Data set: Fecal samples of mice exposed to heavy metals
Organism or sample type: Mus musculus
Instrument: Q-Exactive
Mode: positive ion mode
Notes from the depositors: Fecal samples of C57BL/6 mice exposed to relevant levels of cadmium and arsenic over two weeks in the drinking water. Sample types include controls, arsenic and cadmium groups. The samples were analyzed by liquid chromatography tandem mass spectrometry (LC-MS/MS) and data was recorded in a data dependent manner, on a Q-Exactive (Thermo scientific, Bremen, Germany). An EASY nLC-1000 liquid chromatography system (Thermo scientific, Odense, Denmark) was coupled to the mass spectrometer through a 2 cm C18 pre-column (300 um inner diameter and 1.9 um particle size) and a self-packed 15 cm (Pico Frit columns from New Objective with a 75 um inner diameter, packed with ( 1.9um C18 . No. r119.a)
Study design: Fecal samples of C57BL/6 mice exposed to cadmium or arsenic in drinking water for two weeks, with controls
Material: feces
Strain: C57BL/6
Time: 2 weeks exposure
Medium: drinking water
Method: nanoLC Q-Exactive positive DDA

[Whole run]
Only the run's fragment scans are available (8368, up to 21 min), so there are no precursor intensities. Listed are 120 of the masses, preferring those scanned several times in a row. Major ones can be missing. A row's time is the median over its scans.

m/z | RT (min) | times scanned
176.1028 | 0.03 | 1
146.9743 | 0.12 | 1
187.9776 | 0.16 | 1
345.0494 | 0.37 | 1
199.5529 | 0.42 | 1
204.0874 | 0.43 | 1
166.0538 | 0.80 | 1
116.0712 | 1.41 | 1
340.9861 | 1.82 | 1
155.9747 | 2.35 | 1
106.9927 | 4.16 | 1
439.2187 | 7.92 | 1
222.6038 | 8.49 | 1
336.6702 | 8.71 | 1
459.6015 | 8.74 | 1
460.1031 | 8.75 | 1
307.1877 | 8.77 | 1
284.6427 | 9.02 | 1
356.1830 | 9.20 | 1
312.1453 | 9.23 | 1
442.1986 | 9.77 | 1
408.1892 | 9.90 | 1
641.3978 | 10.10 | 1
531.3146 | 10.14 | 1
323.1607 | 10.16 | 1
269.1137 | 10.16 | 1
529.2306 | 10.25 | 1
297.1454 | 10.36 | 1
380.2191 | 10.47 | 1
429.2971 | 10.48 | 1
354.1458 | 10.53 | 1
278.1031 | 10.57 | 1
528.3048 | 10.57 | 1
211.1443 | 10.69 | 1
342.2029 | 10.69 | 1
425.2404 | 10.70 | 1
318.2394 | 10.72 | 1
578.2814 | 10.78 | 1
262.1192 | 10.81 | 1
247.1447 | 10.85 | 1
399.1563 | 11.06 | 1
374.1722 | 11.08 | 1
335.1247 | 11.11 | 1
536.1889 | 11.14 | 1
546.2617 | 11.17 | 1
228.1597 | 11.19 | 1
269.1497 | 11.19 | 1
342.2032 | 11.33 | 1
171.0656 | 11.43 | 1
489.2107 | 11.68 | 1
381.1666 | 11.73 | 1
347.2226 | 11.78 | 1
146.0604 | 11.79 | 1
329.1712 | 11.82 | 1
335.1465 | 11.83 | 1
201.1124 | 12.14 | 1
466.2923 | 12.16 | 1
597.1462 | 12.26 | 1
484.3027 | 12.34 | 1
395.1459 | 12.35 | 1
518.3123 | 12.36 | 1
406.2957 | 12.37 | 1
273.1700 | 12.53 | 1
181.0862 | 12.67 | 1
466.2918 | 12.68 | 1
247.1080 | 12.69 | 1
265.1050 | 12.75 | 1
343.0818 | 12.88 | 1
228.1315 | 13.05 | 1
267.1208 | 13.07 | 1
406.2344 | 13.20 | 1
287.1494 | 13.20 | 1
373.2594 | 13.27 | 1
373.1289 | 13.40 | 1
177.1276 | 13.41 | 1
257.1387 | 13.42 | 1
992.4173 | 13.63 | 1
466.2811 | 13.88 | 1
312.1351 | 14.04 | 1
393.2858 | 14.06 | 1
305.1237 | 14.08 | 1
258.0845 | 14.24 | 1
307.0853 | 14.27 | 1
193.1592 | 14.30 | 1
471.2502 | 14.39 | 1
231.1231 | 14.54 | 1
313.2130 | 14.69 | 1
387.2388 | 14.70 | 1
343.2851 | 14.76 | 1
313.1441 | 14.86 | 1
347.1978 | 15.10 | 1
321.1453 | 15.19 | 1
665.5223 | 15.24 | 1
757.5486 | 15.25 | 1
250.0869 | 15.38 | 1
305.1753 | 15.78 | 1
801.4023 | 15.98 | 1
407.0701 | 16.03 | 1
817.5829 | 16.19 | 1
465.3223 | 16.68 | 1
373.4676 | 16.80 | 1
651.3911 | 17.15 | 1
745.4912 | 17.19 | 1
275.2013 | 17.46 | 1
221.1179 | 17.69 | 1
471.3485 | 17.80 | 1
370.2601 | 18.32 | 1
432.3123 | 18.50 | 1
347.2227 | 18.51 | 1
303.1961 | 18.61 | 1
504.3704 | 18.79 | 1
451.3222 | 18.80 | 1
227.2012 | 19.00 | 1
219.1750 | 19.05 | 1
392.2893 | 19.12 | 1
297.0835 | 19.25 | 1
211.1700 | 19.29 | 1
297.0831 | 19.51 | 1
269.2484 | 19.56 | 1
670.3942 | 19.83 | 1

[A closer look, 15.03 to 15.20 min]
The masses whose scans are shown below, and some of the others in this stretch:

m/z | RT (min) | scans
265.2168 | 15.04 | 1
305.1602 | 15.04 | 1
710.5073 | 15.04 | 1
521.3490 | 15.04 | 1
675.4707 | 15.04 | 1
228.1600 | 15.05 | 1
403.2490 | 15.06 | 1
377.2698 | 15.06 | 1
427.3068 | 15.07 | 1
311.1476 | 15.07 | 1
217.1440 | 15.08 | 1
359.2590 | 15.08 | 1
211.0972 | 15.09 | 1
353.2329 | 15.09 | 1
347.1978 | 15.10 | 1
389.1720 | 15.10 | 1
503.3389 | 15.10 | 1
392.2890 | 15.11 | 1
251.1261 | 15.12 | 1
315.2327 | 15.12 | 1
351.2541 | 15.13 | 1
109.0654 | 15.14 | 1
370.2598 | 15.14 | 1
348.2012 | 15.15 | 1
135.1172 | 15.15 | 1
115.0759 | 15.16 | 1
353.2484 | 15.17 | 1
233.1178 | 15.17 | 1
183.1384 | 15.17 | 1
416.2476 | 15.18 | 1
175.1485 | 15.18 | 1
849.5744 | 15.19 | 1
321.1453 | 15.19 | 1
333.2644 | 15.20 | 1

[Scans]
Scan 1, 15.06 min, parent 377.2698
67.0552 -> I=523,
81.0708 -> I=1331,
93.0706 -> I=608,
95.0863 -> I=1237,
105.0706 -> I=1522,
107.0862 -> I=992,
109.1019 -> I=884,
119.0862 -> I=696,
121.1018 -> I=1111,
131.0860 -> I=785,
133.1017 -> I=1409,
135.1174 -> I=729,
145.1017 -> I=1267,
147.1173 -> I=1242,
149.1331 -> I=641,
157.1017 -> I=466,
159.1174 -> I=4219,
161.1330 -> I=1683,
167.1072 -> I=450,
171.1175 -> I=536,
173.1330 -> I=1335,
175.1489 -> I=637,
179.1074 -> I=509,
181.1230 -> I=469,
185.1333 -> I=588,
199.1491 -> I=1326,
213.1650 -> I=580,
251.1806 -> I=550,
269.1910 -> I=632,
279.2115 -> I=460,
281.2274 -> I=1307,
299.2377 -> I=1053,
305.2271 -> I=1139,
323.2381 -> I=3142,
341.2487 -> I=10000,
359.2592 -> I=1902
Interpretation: [M+H-H2O]+ of C23H38O5; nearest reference CC(CC(=O)O)C1CCC2C3C(O)CC4CC(O)CCC4(C)C3CC(O)C12C, or a close isomer.
Peaks: 359.2592 C23H35O3+ loss of H2O; 341.2487 C23H33O2+ loss of 2 H2O; 323.2381 C23H31O+ loss of 3 H2O; 305.2271 C23H29+; 281.2274 C21H29+; 279.2115 C21H27+; 213.1650 C16H21+ loss of C7H16O4; 199.1491 C15H19+ loss of C8H18O4; 185.1333 C14H17+ loss of C9H20O4; 179.1074 C11H15O2+ loss of C12H22O2; 175.1489 C13H19+; 173.1330 C13H17+; 171.1175 C13H15+; 161.1330 C12H17+; 159.1174 C12H15+; 157.1017 C12H13+; 147.1173 C11H15+; 145.1017 C11H13+; 133.1017 C10H13+; 131.0860 C10H11+; 121.1018 C9H13+; 119.0862 C9H11+; 107.0862 C8H11+; 105.0706 C8H9+

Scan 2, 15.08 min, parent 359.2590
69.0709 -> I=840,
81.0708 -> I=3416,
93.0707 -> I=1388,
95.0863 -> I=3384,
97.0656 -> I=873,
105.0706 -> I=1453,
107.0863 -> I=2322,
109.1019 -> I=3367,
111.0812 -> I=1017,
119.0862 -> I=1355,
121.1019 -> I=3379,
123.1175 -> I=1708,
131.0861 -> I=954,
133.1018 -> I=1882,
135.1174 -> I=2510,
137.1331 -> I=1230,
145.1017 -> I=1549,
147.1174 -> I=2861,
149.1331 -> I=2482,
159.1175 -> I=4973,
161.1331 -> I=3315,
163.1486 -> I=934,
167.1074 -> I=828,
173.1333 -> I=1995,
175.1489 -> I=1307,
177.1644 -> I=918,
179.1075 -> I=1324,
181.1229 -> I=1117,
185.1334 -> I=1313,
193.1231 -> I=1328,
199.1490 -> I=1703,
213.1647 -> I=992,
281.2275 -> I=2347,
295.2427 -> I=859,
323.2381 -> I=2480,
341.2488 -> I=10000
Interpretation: Elutes with scan 1, and together they fit one molecule, C23H38O5, as [M+H-H2O]+ there and [M+H-2H2O]+ here. That would make the ion C23H35O3+.
Peaks: 341.2488 C23H33O2+ loss of H2O; 323.2381 C23H31O+ loss of 2 H2O; 295.2427 C22H31+ loss of CH2O2 + H2O; 213.1647 C16H21+ loss of C7H14O3; 199.1490 C15H19+ loss of C8H16O3; 193.1231 C12H17O2+ loss of C11H18O; 185.1334 C14H17+ loss of C9H18O3; 181.1229 C11H17O2+ loss of C12H18O; 179.1075 C11H15O2+ loss of C12H20O; 175.1489 C13H19+ loss of C10H16O3; 173.1333 C13H17+ loss of C10H18O3; 167.1074 C10H15O2+ loss of C13H20O; 163.1486 C12H19+ loss of C11H16O3; 161.1331 C12H17+ loss of C11H18O3; 159.1175 C12H15+; 149.1331 C11H17+; 147.1174 C11H15+; 145.1017 C11H13+; 135.1174 C10H15+; 133.1018 C10H13+; 131.0861 C10H11+; 123.1175 C9H15+; 121.1019 C9H13+; 119.0862 C9H11+; 109.1019 C8H13+; 107.0863 C8H11+; 105.0706 C8H9+; 95.0863 C7H11+; 93.0707 C7H9+; 81.0708 C6H9+; 69.0709 C5H9+

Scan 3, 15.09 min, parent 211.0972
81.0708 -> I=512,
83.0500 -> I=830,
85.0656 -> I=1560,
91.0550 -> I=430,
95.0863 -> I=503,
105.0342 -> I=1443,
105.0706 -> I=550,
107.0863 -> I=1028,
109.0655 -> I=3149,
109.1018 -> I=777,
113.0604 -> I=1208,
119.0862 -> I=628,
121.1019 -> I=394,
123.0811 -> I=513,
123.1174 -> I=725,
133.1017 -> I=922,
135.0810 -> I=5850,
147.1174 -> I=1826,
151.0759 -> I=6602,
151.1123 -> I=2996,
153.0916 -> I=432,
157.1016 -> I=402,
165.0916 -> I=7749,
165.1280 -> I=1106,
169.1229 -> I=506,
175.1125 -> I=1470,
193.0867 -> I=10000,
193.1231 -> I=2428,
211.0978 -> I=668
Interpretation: Ion formula C11H15O4+; adduct and structure open. Estimated probability 1.00.
Peaks: 211.0978 precursor; 193.0867 C11H13O3+ loss of H2O; 165.0916 C10H13O2+ loss of CH2O2; 153.0916 C9H13O2+ loss of C2H2O2; 151.0759 C9H11O2+ loss of C2H4O2; 135.0810 C9H11O+ loss of C2H4O3; 133.1017 C10H13+ loss of CH2O4; 123.1174 C9H15+ loss of C2O4; 123.0811 C8H11O+ loss of C3H4O3; 119.0862 C9H11+ loss of C2H4O4; 113.0604 C6H9O2+ loss of C5H6O2; 109.1018 C8H13+ loss of C3H2O4; 109.0655 C7H9O+ loss of C4H6O3; 107.0863 C8H11+ loss of C3H4O4; 105.0706 C8H9+ loss of C3H6O4; 105.0342 C7H5O+ loss of C4H10O3; 95.0863 C7H11+ loss of C4H4O4; 91.0550 C7H7+ loss of C4H8O4; 85.0656 C5H9O+ loss of C6H6O3; 83.0500 C5H7O+ loss of C6H8O3; 81.0708 C6H9+ loss of C5H6O4

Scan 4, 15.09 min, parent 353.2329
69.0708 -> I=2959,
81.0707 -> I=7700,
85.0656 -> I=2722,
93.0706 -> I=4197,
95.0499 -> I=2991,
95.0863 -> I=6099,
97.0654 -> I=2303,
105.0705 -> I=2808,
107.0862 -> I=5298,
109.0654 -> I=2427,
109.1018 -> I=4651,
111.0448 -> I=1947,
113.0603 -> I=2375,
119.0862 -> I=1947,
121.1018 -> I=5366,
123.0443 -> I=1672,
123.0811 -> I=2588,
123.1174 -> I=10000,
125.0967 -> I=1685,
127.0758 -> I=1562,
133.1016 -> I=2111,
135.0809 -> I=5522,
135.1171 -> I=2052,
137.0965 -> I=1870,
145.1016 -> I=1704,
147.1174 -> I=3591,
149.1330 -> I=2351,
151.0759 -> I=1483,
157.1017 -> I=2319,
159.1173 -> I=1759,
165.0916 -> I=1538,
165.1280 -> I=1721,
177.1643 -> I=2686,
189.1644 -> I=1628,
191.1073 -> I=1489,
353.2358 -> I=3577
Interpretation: Likely formula C20H32O5 ([M+H]+, ion C20H33O5+). Estimated probability 0.88.
Peaks: 353.2358 precursor; 191.1073 C12H15O2+ loss of C8H18O3; 189.1644 C14H21+ loss of C6H12O5; 177.1643 C13H21+ loss of C7H12O5; 165.1280 C11H17O+ loss of C9H16O4; 165.0916 C10H13O2+ loss of C10H20O3; 159.1173 C12H15+ loss of C8H18O5; 157.1017 C12H13+; 151.0759 C9H11O2+; 149.1330 C11H17+; 147.1174 C11H15+; 145.1016 C11H13+; 137.0965 C9H13O+; 135.1171 C10H15+; 135.0809 C9H11O+; 133.1016 C10H13+; 127.0758 C7H11O2+; 125.0967 C8H13O+; 123.1174 C9H15+; 123.0811 C8H11O+; 123.0443 C7H7O2+; 121.1018 C9H13+; 119.0862 C9H11+; 113.0603 C6H9O2+; 111.0448 C6H7O2+; 109.1018 C8H13+; 109.0654 C7H9O+; 107.0862 C8H11+; 105.0705 C8H9+; 97.0654 C6H9O+; 95.0863 C7H11+; 95.0499 C6H7O+; 93.0706 C7H9+; 85.0656 C5H9O+; 81.0707 C6H9+; 69.0708 C5H9+

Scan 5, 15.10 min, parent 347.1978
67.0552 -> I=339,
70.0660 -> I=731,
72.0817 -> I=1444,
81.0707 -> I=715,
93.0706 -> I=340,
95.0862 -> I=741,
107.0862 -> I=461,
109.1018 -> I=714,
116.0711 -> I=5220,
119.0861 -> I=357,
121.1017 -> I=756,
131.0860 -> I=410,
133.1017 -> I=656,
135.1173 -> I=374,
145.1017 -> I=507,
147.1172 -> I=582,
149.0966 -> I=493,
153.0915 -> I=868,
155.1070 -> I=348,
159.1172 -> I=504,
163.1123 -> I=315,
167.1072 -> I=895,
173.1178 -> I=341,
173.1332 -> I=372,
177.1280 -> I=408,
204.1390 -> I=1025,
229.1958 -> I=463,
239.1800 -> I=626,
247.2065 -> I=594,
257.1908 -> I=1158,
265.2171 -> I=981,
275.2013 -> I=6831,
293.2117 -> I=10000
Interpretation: Likely formula C19H26N2O4 ([M+H]+, ion C19H27N2O4+). Estimated probability 0.93. Class: Carboxylic acids and derivatives.
Peaks: 275.2013 C18H27O2+ loss of CN2O2; 257.1908 C18H25O+ loss of CH2N2O3; 247.2065 C17H27O+ loss of C2N2O3; 239.1800 C18H23+ loss of CH4N2O4; 229.1958 C17H25+ loss of C2H2N2O4; 204.1390 C13H18NO+ loss of C6H9NO3; 177.1280 C12H17O+ loss of C7H10N2O3; 167.1072 C10H15O2+ loss of C9H12N2O2; 159.1172 C12H15+ loss of C7H12N2O4; 153.0915 C9H13O2+ loss of C10H14N2O2; 149.0966 C10H13O+ loss of C9H14N2O3; 147.1172 C11H15+; 145.1017 C11H13+; 133.1017 C10H13+; 131.0860 C10H11+; 121.1017 C9H13+; 116.0711 C5H10NO2+; 109.1018 C8H13+; 107.0862 C8H11+; 95.0862 C7H11+; 81.0707 C6H9+; 72.0817 C4H10N+; 70.0660 C4H8N+
Chance of each structure for C19H26N2O4 [M+H]+: 0.24 CC(C)C(NC(=O)CCc1ccccc1)C(=O)N1CCCC1C(=O)O; 0.76 other

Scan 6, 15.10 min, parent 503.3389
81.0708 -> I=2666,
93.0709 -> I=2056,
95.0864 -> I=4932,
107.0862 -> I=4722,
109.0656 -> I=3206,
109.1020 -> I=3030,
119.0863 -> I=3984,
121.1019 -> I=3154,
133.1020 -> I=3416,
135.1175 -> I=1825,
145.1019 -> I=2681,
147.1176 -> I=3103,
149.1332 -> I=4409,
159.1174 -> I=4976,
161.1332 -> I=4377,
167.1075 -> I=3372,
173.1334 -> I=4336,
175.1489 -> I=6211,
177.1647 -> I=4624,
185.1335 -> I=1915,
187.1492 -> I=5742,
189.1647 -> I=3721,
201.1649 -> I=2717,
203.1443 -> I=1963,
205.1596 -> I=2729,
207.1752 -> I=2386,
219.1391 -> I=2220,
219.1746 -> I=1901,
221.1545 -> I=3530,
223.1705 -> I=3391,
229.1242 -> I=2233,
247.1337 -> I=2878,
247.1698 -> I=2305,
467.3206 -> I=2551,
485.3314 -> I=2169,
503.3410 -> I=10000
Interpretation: C30H46O6, [M+H]+: ilexgeninA or an isomer (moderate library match). CC1CCC2(C(=O)O)CCC3(C)C(=CCC4C5(C)CCC(O)C(C)(C(=O)O)C5CCC43C)C2C1(C)O. Belongs to Lipids and lipid-like molecules > Prenol lipids.
Peaks: 503.3410 precursor; 247.1698 C16H23O2+; 221.1545 C14H21O2+; 219.1746 C15H23O+; 219.1391 C14H19O2+; 201.1649 C15H21+; 189.1647 C14H21+; 187.1492 C14H19+; 185.1335 C14H17+; 177.1647 C13H21+; 175.1489 C13H19+; 173.1334 C13H17+; 161.1332 C12H17+; 159.1174 C12H15+; 149.1332 C11H17+; 147.1176 C11H15+; 145.1019 C11H13+; 135.1175 C10H15+; 133.1020 C10H13+; 121.1019 C9H13+; 119.0863 C9H11+; 109.1020 C8H13+; 107.0862 C8H11+; 95.0864 C7H11+; 93.0709 C7H9+; 81.0708 C6H9+

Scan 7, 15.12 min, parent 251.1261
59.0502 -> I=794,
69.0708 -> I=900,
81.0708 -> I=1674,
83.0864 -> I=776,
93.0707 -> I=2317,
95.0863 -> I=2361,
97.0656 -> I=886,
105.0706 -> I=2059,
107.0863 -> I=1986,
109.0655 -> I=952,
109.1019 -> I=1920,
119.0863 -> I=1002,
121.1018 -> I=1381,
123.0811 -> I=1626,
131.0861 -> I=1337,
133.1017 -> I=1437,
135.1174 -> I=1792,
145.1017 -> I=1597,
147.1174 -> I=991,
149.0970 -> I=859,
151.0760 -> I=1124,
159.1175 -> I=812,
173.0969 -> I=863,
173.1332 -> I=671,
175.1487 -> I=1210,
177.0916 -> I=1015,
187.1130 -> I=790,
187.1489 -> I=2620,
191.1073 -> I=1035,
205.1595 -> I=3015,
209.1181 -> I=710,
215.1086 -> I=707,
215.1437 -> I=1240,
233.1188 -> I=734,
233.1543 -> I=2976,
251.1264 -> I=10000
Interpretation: Likely formula C12H20O4 ([M+Na]+, ion C12H20NaO4+). Estimated probability 0.72.
Peaks: 251.1264 precursor; 209.1181 C12H17O3+; 191.1073 C12H15O2+; 177.0916 C11H13O2+; 173.0969 C12H13O+; 159.1175 C12H15+; 151.0760 C9H11O2+; 149.0970 C10H13O+; 147.1174 C11H15+; 145.1017 C11H13+; 135.1174 C10H15+ loss of C2H5NaO4; 133.1017 C10H13+; 131.0861 C10H11+; 123.0811 C8H11O+ loss of C4H9NaO3; 121.1018 C9H13+ loss of C3H7NaO4; 119.0863 C9H11+; 109.1019 C8H13+ loss of C4H7NaO4; 109.0655 C7H9O+ loss of C5H11NaO3; 107.0863 C8H11+ loss of C4H9NaO4; 105.0706 C8H9+; 97.0656 C6H9O+ loss of C6H11NaO3; 95.0863 C7H11+ loss of C5H9NaO4; 93.0707 C7H9+ loss of C5H11NaO4; 83.0864 C6H11+ loss of C6H9NaO4; 81.0708 C6H9+ loss of C6H11NaO4; 69.0708 C5H9+ loss of C7H11NaO4; 59.0502 C3H7O+ loss of C9H13NaO3

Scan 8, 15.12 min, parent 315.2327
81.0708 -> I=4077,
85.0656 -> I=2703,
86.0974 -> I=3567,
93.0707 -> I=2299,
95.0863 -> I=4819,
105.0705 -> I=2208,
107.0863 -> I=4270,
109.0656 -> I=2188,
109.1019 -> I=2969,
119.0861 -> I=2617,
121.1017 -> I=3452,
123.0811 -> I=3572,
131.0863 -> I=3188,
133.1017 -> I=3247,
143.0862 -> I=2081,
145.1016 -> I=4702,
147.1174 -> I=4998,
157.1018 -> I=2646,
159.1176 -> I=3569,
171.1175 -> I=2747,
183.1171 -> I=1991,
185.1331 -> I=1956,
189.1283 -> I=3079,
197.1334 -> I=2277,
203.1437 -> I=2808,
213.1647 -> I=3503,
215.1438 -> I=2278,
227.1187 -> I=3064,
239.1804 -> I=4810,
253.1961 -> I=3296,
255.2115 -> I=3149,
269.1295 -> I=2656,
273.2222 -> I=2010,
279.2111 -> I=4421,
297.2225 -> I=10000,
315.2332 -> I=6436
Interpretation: Losses from the precursor: H2O to 297.2225, 2 H2O to 279.2111, C2H2O to 273.2222, C2H4O2 to 255.2115. Fragments with one fitting formula: 171.1175 C13H15+, 159.1176 C12H15+, 157.1018 C12H13+, 147.1174 C11H15+, 145.1016 C11H13+, 143.0862 C11H11+, 133.1017 C10H13+, 131.0863 C10H11+, 123.0811 C8H11O+, 121.1017 C9H13+, 119.0861 C9H11+, 109.1019 C8H13+, 109.0656 C7H9O+, 107.0863 C8H11+, 105.0705 C8H9+, 95.0863 C7H11+, 93.0707 C7H9+, 86.0974 C5H12N+, 85.0656 C5H9O+, 81.0708 C6H9+. Formula: undetermined. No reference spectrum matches.

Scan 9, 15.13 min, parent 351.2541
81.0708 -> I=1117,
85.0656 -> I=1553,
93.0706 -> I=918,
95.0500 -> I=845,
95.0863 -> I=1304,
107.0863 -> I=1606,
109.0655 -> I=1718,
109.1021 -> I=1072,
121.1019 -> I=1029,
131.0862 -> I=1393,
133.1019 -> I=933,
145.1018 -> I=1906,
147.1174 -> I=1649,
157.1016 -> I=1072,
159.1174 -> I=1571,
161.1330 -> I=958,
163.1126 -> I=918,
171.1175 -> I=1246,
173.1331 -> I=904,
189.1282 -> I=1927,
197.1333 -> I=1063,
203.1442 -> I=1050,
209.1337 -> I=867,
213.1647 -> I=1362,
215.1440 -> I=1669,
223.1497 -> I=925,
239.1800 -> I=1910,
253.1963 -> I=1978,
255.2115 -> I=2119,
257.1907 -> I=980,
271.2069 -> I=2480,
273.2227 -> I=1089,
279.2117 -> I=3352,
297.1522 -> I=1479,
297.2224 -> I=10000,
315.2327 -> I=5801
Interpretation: Level 3: related to the [M+H]+ ion of Alfaxalone, CC(=O)C1CCC2C3CCC4CC(O)CCC4(C)C3C(=O)CC12C, with +H2O (+18.0106 Da). Ion formula C21H35O4+. Treat the relationship as a lead only.
Peaks: 315.2327 C21H31O2+ loss of 2 H2O; 297.2224 C21H29O+ loss of 3 H2O; 279.2117 C21H27+; 273.2227 C19H29O+ loss of C2H6O3; 255.2115 C19H27+; 203.1442 C14H19O+ loss of C7H16O3; 189.1282 C13H17O+ loss of C8H18O3; 173.1331 C13H17+ loss of C8H18O4; 171.1175 C13H15+; 163.1126 C11H15O+ loss of C10H20O3; 159.1174 C12H15+ loss of C9H20O4; 157.1016 C12H13+; 147.1174 C11H15+; 145.1018 C11H13+; 133.1019 C10H13+; 131.0862 C10H11+; 121.1019 C9H13+; 109.1021 C8H13+; 109.0655 C7H9O+; 107.0863 C8H11+; 95.0863 C7H11+; 93.0706 C7H9+; 85.0656 C5H9O+; 81.0708 C6H9+

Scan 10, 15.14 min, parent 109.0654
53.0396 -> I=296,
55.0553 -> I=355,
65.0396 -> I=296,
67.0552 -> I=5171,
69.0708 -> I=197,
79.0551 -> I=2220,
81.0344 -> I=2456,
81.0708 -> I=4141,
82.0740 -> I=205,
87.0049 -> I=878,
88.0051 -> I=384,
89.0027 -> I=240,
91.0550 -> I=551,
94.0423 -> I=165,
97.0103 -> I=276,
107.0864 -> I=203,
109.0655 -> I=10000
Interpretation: Ion formula C7H9O+; adduct and structure open. Estimated probability 1.00.
Peaks: 109.0655 precursor; 91.0550 C7H7+ loss of H2O; 81.0708 C6H9+ loss of CO; 81.0344 C5H5O+ loss of C2H4; 79.0551 C6H7+ loss of CH2O; 67.0552 C5H7+ loss of C2H2O; 65.0396 C5H5+ loss of C2H4O; 55.0553 C4H7+ loss of C3H2O; 53.0396 C4H5+ loss of C3H4O

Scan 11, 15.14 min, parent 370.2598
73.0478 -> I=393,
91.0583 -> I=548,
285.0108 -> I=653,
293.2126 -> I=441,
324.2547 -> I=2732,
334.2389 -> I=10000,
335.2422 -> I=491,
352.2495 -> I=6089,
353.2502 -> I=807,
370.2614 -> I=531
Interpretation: Ion formula C20H36NO5+; adduct and structure open. Estimated probability 0.98.
Peaks: 370.2614 precursor; 352.2495 C20H34NO4+ loss of H2O; 334.2389 C20H32NO3+ loss of 2 H2O; 324.2547 C19H34NO3+ loss of CH2O2; 293.2126 C18H29O3+ loss of C2H7NO2

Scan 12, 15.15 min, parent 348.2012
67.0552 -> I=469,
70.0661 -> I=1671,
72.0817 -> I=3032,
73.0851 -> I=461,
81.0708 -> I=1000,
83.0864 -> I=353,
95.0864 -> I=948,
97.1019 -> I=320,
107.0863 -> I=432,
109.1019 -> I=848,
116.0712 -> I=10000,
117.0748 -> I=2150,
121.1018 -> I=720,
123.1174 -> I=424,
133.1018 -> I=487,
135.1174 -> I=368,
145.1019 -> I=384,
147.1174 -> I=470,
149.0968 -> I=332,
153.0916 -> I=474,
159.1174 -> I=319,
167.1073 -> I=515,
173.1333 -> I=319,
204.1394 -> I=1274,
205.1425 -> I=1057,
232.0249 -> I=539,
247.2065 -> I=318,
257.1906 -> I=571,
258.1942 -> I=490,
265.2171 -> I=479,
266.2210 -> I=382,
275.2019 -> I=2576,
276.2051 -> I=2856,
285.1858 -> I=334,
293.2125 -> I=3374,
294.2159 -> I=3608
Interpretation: Likely formula C19H26N2O4 ([M+H]+, ion C19H27N2O4+). Estimated probability 0.78. Class: Carboxylic acids and derivatives. The selected precursor is its M+1 isotope peak.

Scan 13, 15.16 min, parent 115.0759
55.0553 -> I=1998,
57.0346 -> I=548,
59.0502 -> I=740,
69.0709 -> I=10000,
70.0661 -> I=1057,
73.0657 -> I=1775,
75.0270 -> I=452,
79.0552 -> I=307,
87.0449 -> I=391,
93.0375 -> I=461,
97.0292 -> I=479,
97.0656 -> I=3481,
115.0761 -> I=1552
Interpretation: Losses from the precursor: H2O to 97.0656, C2H2O to 73.0657, CH2O2 to 69.0709, C2H4O2 to 55.0553. Fragments with one fitting formula: 97.0656 C6H9O+, 73.0657 C4H9O+, 70.0661 C4H8N+, 69.0709 C5H9+, 59.0502 C3H7O+, 57.0346 C3H5O+, 55.0553 C4H7+. Formula: undetermined. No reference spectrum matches.

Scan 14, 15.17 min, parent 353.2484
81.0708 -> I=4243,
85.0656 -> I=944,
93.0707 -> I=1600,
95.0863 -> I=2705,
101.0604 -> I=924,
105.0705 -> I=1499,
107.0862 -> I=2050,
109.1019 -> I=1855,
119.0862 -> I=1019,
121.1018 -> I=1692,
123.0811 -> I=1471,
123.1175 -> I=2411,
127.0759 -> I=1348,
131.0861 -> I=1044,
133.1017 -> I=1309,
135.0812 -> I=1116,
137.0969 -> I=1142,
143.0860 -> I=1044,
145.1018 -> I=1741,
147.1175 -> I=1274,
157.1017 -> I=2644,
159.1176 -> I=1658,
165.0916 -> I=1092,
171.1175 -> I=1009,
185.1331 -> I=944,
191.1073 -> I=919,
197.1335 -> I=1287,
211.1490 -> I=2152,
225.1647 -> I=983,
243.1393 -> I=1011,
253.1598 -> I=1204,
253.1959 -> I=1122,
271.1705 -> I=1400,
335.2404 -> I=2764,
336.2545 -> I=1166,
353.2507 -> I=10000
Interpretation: Tentative composition C24H33O2+. Estimated probability 0.78.
Peaks: 353.2507 precursor; 335.2404 C24H31O+ loss of H2O; 271.1705 C18H23O2+ loss of C6H10; 253.1959 C19H25+ loss of C5H8O2; 253.1598 C18H21O+ loss of C6H12O; 243.1393 C16H19O2+ loss of C8H14; 225.1647 C17H21+ loss of C7H12O2; 211.1490 C16H19+ loss of C8H14O2; 197.1335 C15H17+ loss of C9H16O2; 191.1073 C12H15O2+ loss of C12H18; 185.1331 C14H17+ loss of C10H16O2; 171.1175 C13H15+ loss of C11H18O2; 165.0916 C10H13O2+ loss of C14H20; 159.1176 C12H15+ loss of C12H18O2; 157.1017 C12H13+ loss of C12H20O2; 147.1175 C11H15+; 145.1018 C11H13+; 143.0860 C11H11+; 137.0969 C9H13O+; 135.0812 C9H11O+; 133.1017 C10H13+; 131.0861 C10H11+; 127.0759 C7H11O2+; 123.1175 C9H15+; 123.0811 C8H11O+; 121.1018 C9H13+; 119.0862 C9H11+; 109.1019 C8H13+; 107.0862 C8H11+; 105.0705 C8H9+; 101.0604 C5H9O2+; 95.0863 C7H11+; 93.0707 C7H9+; 85.0656 C5H9O+; 81.0708 C6H9+

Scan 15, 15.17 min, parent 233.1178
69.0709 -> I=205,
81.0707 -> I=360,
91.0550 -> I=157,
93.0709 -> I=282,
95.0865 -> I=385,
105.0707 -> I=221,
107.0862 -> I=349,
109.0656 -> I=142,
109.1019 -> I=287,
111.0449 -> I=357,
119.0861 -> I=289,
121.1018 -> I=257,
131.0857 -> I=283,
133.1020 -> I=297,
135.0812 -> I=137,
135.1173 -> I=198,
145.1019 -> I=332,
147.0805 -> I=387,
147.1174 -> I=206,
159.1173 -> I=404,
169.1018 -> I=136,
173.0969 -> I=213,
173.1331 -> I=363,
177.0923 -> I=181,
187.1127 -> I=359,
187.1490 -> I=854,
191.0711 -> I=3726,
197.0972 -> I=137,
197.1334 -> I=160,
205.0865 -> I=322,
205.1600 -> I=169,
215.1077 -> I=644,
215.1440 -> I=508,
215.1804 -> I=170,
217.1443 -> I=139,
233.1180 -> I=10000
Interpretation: Ion formula C14H17O3+; adduct and structure open. Estimated probability 1.00.
Peaks: 233.1180 precursor; 215.1077 C14H15O2+ loss of H2O; 205.0865 C12H13O3+ loss of C2H4; 191.0711 C11H11O3+ loss of C3H6; 187.1127 C13H15O+ loss of CH2O2; 177.0923 C11H13O2+ loss of C3H4O; 173.0969 C12H13O+ loss of C2H4O2; 159.1173 C12H15+ loss of C2H2O3; 147.1174 C11H15+ loss of C3H2O3; 147.0805 C10H11O+ loss of C4H6O2; 145.1019 C11H13+ loss of C3H4O3; 135.1173 C10H15+ loss of C4H2O3; 133.1020 C10H13+ loss of C4H4O3; 131.0857 C10H11+ loss of C4H6O3; 121.1018 C9H13+ loss of C5H4O3; 119.0861 C9H11+ loss of C5H6O3; 111.0449 C6H7O2+ loss of C8H10O; 109.1019 C8H13+ loss of C6H4O3; 107.0862 C8H11+ loss of C6H6O3; 105.0707 C8H9+ loss of C6H8O3; 95.0865 C7H11+ loss of C7H6O3; 93.0709 C7H9+ loss of C7H8O3; 91.0550 C7H7+ loss of C7H10O3; 81.0707 C6H9+ loss of C8H8O3; 69.0709 C5H9+ loss of C9H8O3

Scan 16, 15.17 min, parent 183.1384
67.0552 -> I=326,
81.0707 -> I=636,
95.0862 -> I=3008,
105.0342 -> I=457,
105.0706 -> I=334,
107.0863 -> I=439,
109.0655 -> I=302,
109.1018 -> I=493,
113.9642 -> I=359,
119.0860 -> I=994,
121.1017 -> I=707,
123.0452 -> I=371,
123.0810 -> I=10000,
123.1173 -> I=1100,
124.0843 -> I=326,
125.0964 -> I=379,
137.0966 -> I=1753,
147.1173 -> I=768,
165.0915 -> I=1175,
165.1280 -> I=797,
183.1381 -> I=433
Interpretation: Likely formula C11H18O2 ([M+H]+, ion C11H19O2+). Estimated probability 0.94.
Peaks: 183.1381 precursor; 165.1280 C11H17O+ loss of H2O; 147.1173 C11H15+ loss of 2 H2O; 137.0966 C9H13O+ loss of C2H6O; 123.1173 C9H15+ loss of C2H4O2; 123.0810 C8H11O+ loss of C3H8O; 121.1017 C9H13+ loss of C2H6O2; 119.0860 C9H11+; 109.1018 C8H13+ loss of C3H6O2; 107.0863 C8H11+ loss of C3H8O2; 95.0862 C7H11+ loss of C4H8O2; 81.0707 C6H9+ loss of C5H10O2

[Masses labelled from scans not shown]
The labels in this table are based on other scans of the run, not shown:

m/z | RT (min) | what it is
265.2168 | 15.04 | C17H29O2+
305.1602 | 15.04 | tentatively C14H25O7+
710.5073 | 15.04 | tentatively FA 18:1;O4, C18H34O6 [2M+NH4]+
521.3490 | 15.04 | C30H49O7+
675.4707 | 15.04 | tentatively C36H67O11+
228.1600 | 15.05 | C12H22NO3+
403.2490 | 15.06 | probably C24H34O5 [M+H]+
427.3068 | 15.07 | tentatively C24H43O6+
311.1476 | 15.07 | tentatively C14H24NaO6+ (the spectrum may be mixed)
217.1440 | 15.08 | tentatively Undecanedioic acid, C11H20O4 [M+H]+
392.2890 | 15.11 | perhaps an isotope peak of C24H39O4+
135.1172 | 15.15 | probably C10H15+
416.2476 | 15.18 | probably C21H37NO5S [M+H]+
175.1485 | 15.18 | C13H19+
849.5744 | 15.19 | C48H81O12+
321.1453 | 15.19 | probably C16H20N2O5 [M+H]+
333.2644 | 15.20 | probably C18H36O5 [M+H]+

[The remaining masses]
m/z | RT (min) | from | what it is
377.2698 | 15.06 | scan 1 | tentatively CC(CC(=O)O)C1CCC2C3C(O)CC4CC(O)CCC4(C)C3CC(O)C12C or an isomer, C23H38O5 [M+H-H2O]+
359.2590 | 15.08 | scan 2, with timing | probably [M+H-2H2O]+ of the molecule that gives 377.2698 (C23H38O5)
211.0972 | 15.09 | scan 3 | C11H15O4+
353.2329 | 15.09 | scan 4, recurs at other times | probably C20H32O5 [M+H]+ (perhaps background, or a peak's tail)
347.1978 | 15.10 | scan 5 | probably C19H26N2O4 [M+H]+
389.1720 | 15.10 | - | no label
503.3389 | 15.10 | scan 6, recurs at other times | tentatively ilexgeninA or an isomer, C30H46O6 [M+H]+ (perhaps background, or a peak's tail)
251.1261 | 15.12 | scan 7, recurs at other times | probably C12H20O4 [M+Na]+ (perhaps background, or a peak's tail)
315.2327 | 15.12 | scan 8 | no label
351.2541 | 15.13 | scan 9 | C21H35O4+
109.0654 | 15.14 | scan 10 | C7H9O+
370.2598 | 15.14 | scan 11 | C20H36NO5+
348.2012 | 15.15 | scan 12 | perhaps an isotope peak of C19H27N2O4+
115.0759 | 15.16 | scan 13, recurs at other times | no label (perhaps background, or a peak's tail)
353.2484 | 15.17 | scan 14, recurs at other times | tentatively C24H33O2+ (perhaps background, or a peak's tail)
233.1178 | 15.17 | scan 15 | C14H17O3+
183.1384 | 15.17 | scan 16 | probably C11H18O2 [M+H]+

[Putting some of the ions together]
- At 15.06 min, 2 masses probably come from one molecule, tentatively CC(CC(=O)O)C1CCC2C3C(O)CC4CC(O)CCC4(C)C3CC(O)C12C or an isomer (C23H38O5): 377.2698 [M+H-H2O]+ and 359.2590 [M+H-2H2O]+.